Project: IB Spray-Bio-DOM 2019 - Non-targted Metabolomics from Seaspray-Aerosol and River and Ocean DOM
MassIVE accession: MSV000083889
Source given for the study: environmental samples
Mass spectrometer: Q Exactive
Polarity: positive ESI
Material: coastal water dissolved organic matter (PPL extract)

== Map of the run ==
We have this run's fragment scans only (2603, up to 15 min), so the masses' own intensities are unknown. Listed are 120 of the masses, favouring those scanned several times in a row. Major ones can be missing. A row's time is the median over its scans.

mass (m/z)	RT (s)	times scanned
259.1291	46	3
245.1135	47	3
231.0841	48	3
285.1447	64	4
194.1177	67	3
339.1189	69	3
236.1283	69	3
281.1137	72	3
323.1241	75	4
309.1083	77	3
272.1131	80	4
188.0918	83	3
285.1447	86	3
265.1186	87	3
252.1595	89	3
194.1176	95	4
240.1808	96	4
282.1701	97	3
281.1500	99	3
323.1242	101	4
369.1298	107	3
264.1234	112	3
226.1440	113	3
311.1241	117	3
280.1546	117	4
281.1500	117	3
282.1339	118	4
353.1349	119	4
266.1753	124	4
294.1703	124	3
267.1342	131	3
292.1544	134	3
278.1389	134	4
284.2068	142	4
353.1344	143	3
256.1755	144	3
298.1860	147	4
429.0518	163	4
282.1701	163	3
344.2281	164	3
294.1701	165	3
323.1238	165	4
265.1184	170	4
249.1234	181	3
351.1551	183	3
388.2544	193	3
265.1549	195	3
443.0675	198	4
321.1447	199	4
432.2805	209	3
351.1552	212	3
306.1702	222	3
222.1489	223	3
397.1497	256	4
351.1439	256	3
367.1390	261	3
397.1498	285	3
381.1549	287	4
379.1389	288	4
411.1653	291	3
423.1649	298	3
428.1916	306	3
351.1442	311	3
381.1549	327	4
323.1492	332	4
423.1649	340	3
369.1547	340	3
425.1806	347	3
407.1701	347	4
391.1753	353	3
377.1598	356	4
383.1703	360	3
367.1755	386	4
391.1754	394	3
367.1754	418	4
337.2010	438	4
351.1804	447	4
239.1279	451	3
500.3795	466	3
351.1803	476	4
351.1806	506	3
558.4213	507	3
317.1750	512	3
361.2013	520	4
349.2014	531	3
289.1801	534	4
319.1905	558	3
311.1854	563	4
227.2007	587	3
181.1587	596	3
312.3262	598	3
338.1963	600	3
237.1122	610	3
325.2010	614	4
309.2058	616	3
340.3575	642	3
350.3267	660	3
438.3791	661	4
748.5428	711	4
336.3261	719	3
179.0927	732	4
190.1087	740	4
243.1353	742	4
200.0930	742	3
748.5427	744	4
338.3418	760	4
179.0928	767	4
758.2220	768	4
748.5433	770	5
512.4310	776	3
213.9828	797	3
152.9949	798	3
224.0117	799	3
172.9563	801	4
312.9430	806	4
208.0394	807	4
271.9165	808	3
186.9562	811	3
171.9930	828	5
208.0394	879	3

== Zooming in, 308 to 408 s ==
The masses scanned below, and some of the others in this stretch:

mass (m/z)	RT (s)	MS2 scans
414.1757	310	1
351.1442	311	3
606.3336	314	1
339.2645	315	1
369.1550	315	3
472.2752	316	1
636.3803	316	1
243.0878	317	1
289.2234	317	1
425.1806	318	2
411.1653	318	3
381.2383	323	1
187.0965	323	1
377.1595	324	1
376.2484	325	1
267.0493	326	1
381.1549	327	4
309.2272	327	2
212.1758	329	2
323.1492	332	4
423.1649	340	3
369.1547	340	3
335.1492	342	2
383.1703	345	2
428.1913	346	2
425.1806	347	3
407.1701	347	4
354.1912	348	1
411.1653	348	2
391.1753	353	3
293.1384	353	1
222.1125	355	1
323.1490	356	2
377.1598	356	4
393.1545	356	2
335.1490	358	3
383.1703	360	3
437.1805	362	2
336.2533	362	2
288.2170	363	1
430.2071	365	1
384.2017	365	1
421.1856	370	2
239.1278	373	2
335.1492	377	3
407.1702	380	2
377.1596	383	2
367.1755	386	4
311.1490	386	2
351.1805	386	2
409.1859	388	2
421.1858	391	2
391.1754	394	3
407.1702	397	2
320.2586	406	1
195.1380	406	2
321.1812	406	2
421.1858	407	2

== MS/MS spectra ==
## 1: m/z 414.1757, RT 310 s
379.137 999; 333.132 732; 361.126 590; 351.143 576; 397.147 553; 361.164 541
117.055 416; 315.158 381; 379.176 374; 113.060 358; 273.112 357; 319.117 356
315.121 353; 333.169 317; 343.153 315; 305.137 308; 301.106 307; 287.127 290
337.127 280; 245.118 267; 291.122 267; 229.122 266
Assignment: Assigned ions: 273.112 C16H17O4+, 245.118 C15H17O3+, 117.055 C5H9O3+, 113.060 C6H9O2+. C19H28NO9+; most likely C19H24O9 as [M+NH4]+. No structure assigned.

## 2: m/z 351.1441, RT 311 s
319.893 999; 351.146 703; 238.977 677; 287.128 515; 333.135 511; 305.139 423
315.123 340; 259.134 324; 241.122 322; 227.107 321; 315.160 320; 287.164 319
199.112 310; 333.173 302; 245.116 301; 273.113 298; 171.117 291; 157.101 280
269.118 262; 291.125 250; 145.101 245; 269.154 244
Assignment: Neutral losses: 2 H2O to 315.123, CH2O2 to 305.139, CH2O2 + H2O to 287.128. Fragment formulas: 305.139 C17H21O5+, 287.128 C17H19O4+. C18H23O7+; most likely C18H22O7 as [M+H]+. No structure assigned.

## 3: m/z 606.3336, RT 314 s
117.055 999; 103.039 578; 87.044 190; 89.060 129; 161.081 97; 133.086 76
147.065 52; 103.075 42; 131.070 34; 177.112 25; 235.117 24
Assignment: Likely COC(=O)COCCOCCOCCOCCOCCOCCOCCOCCOCCOCCOCC(=O)O (C25H48O15, [M+NH4]+). Likely class: Carboxylic acids and derivatives.
Chance of each structure for C25H48O15 [M+NH4]+: COC(=O)COCCOCCOCCOCCOCCOCCOCCOCCOCCOCCOCC(=O)O (0.71); none of these (0.29)

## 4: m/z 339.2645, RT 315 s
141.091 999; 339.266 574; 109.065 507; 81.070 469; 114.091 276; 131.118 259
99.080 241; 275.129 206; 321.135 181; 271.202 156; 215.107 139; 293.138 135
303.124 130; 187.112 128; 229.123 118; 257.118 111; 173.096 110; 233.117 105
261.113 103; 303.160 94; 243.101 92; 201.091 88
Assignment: Neutral losses: C5H8 to 271.202. Best ion formula, uncertain: C19H35N2O3+.

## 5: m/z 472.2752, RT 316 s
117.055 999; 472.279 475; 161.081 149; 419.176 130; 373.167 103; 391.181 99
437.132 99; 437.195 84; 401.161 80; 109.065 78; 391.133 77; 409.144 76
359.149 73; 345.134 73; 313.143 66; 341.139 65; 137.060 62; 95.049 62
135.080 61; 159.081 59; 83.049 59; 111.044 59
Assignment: Best ion formula, uncertain: C20H42NO11+.
Chance of each structure for C20H38O11 [M+NH4]+: Methyl cellulose, COCC1OC(OC2C(COC)OC(OC)C(OC)C2OC)C(OC)C(OC)C1OC (0.13); COCC1OC(OC2(COC)OC(COC)C(OC)C2OC)C(OC)C(OC)C1OC (0.09); CCOC1OC(OC)C(OC)C(OC)C1OC1OC(COC)C(OC)C(OC)C1OC (0.04); COCC1OC(OC2C(OC)C(OC)COC2(COC)OC)C(OC)C(OC)C1OC (0.04); COCC1OC(OC2C(COC)OC(COC)(OC)C2OC)C(OC)C(OC)C1OC (0.03); none of these (0.67)

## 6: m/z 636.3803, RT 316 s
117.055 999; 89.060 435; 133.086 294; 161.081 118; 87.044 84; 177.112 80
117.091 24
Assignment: Assigned ions: 177.112 C8H17O4+, 161.081 C7H13O4+, 133.086 C6H13O3+, 117.055 C5H9O3+, 89.060 C4H9O2+, 87.044 C4H7O2+. Likely COC(=O)COCCOCCOCCOCCOCCOCCOCCOCCOCCOCCOCCOCCO (C27H54O15, [M+NH4]+). Likely class: Carboxylic acids and derivatives.
Chance of each structure for C27H54O15 [M+NH4]+: COC(=O)COCCOCCOCCOCCOCCOCCOCCOCCOCCOCCOCCOCCO (0.73); O=C(O)CCOCCOCCOCCOCCOCCOCCOCCOCCOCCOCCOCCOCCO (0.06); none of these (0.21)

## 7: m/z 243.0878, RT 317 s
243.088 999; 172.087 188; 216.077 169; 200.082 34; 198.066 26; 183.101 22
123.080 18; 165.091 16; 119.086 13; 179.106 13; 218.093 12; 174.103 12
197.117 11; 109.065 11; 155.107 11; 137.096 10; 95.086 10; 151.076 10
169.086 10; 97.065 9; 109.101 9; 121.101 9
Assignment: Neutral losses: HCN to 216.077, HNCO to 200.082, CH3NO to 198.066. Likely lumichrome, Cc1cc2nc3[nH]c(=O)[nH]c(=O)c3nc2cc1C (C12H10N4O2, [M+H]+). Likely class: Pteridines and derivatives.
Chance of each structure for C12H10N4O2 [M+H]+: lumichrome, Cc1cc2nc3[nH]c(=O)[nH]c(=O)c3nc2cc1C (0.75); 8,9-dimethyl-1H-pyrimido[5,4-c]cinnoline-2,4-dione, Cc1cc2nnc3c(=O)[nH]c(=O)[nH]c3c2cc1C (0.05); none of these (0.20)

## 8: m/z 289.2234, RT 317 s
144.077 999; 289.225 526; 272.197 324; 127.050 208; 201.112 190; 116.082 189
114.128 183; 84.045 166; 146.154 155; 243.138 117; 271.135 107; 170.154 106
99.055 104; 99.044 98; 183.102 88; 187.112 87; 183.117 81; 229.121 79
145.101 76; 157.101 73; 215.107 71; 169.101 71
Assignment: Best ion formula, uncertain: C13H29N4O3+.

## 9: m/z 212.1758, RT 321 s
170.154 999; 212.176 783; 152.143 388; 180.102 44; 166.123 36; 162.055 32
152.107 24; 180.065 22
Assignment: Fragments: 170.154 C10H20NO+, 152.143 C10H18N+. C11H22N3O+; most likely C11H21N3O as [M+H]+. No structure assigned.

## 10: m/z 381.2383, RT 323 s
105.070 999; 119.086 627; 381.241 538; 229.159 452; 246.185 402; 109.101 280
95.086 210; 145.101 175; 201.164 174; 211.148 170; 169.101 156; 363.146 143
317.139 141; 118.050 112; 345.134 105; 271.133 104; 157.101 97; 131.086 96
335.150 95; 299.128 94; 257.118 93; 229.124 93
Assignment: Fragments with one fitting formula: 145.101 C11H13+, 119.086 C9H11+, 109.101 C8H13+, 105.070 C8H9+, 95.086 C7H11+. Candidate ion formulas, none certain: C20H33N2O5+, score 0.41. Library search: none.

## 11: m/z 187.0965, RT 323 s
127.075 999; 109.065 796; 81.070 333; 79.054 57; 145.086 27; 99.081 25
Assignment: Peaks explained: 127.075 C7H11O2+, 109.065 C7H9O+, 81.070 C6H9+, 79.054 C6H7+. Composition C9H15O4+; not identified further.

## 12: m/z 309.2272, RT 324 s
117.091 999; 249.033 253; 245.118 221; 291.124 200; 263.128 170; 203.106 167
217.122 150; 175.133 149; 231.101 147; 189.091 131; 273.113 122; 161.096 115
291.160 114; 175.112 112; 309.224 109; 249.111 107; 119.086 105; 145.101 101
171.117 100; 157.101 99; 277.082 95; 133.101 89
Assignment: Fragments: 175.133 C9H19O3+, 161.096 C11H13O+, 117.091 C6H13O2+. C15H33O6+; most likely C15H32O6 as [M+H]+. No structure assigned. Some main peaks are unassigned, so the spectrum may be mixed.

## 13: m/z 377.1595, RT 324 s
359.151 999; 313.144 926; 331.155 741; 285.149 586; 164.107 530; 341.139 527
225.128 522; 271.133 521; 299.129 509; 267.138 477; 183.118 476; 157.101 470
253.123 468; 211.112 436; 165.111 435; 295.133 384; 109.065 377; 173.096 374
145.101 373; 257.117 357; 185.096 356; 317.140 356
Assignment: Neutral losses: 2 H2O to 341.139, CH2O2 to 331.155, CH2O2 + H2O to 313.144. C20H25O7+; most likely C20H24O7 as [M+H]+. No structure assigned.
Chance of each structure for C20H24O7 [M+H]+: Ailanthone, C=C1C(O)C2(O)OCC34C(CC5C(C)=CC(=O)C(O)C5(C)C23)OC(=O)CC14 (0.06); CC1C(=O)OC2CC34C5CC(C(C)(C)C)C36CC(=O)OC6OC4(C(=O)O5)C21 (0.05); Shinjudilactone, CC1=CC(=O)C(O)C2(C)C1CC1OC(=O)CC3C(C)C4(O)C(=O)OCC13C42 (0.05); none of these (0.84)

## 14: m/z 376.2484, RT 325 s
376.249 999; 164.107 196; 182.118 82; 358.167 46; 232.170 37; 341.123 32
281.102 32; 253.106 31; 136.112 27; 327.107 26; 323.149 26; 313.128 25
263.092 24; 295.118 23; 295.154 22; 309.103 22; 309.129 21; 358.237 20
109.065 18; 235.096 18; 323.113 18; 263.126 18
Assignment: Neutral losses: H2O to 358.237. C22H34NO4+; most likely C22H33NO4 as [M+H]+. No structure assigned.

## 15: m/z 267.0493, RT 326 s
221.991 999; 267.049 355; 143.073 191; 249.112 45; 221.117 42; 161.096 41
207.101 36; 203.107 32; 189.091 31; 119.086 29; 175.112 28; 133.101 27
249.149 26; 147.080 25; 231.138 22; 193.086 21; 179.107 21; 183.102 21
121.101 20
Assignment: C12H16BrN2+; most likely C12H15BrN2 as [M+H]+. No structure assigned. Likely class: Indoles and derivatives.

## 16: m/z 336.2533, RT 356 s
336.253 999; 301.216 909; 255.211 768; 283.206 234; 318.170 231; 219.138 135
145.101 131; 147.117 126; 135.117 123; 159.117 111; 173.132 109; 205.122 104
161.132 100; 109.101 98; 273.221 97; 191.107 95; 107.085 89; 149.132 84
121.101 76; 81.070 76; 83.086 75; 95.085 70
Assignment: Assigned product ions: 301.216 C20H29O2+, 283.206 C20H27O+, 255.211 C19H27+, 219.138 C14H19O2+. Composition C20H34NO3+; not identified further.

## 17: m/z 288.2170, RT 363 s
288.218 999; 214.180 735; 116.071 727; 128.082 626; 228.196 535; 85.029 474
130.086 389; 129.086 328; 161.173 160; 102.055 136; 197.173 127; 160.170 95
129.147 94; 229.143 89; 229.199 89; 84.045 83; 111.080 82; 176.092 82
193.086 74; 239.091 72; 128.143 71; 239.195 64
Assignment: Composition C15H30NO4+; not identified further.

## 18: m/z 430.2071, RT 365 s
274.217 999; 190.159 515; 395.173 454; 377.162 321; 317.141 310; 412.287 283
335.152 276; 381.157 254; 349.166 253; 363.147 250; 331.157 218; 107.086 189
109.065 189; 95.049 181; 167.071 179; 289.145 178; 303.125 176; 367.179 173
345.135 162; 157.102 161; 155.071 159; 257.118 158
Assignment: Composition C20H32NO9+; not identified further. This scan alone may not settle the call.

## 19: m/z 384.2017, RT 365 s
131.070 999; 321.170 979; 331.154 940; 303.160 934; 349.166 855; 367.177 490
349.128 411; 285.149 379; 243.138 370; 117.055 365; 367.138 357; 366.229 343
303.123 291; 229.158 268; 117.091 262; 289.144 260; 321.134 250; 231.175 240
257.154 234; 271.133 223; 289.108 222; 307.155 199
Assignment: C19H30NO7+; most likely C19H26O7 as [M+NH4]+. No structure assigned.

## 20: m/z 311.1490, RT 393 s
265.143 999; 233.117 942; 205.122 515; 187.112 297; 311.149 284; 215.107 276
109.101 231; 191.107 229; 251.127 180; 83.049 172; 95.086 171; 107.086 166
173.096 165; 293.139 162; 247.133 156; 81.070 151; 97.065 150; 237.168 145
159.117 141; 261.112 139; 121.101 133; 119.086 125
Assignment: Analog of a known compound (COC(=O)C1=CC(O)C23OOC1CC2(C)CCC3C(C)C); mass difference +13.9793, +O -H2. Formula C16H22O6, [M+H]+. Treat the relationship as a lead only.

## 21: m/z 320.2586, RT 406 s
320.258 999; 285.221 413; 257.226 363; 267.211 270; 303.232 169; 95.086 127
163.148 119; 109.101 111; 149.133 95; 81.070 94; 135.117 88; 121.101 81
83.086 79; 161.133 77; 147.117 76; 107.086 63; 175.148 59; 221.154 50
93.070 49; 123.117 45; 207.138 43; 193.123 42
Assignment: Composition C20H34NO2+; not identified further.

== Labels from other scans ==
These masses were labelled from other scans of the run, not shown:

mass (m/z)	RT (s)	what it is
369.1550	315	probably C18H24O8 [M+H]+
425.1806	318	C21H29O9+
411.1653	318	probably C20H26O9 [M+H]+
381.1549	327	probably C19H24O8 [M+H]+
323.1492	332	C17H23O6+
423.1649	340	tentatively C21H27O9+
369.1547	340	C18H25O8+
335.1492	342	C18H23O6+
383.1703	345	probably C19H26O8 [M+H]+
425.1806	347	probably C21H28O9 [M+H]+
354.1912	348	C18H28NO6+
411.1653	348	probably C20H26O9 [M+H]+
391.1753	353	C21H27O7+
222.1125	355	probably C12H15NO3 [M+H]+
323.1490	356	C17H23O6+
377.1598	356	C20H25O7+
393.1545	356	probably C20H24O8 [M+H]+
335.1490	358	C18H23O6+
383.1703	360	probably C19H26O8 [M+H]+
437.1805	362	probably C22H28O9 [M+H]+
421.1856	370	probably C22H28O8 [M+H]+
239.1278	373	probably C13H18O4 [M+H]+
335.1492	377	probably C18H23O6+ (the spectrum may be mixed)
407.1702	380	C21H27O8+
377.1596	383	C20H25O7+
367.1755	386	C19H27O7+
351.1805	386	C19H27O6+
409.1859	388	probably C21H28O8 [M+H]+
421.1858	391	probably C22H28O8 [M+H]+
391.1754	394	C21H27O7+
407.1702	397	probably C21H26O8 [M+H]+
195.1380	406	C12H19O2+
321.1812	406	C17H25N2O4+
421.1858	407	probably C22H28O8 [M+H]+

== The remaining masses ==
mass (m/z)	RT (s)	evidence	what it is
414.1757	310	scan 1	probably C19H24O9 [M+NH4]+
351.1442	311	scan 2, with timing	probably [M+H-H2O]+ of the molecule that gives 369.1550 (C18H24O8)
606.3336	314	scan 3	likely COC(=O)COCCOCCOCCOCCOCCOCCOCCOCCOCCOCCOCC(=O)O, C25H48O15 [M+NH4]+, usually a lab contaminant
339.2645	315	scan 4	tentatively C19H35N2O3+
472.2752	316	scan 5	tentatively C20H42NO11+, in a PEG-type series, so probably a contaminant
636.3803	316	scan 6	likely COC(=O)COCCOCCOCCOCCOCCOCCOCCOCCOCCOCCOCCOCCO, C27H54O15 [M+NH4]+, usually a lab contaminant
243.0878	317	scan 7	likely lumichrome, C12H10N4O2 [M+H]+
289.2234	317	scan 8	tentatively C13H29N4O3+
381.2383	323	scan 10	unknown
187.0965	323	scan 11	C9H15O4+
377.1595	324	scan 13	probably C20H24O7 [M+H]+
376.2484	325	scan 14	probably C22H33NO4 [M+H]+
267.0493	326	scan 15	probably C12H15BrN2 [M+H]+
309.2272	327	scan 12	probably C15H32O6 [M+H]+ (the spectrum may be mixed)
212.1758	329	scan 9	probably C11H21N3O [M+H]+
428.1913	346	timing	probably [M+NH4]+ of the molecule that gives 411.1653 (C20H26O9)
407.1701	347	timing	probably [M+H-H2O]+ of the molecule that gives 425.1806 (C21H28O9)
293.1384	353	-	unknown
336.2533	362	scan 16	C20H34NO3+
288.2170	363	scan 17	C15H30NO4+
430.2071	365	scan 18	probably C20H32NO9+
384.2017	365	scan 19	probably C19H26O7 [M+NH4]+
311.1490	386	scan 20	probably C16H22O6 [M+H]+
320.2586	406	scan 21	C20H34NO2+

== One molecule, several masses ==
- At 315 s, 2 masses probably come from one molecule, C18H24O8: 369.1550 [M+H]+ and 351.1442 [M+H-H2O]+.
- At 347 s, 2 masses probably come from one molecule, C21H28O9: 425.1806 [M+H]+ and 407.1701 [M+H-H2O]+.
- At 348 s, 2 masses probably come from one molecule, C20H26O9: 411.1653 [M+H]+ and 428.1913 [M+NH4]+.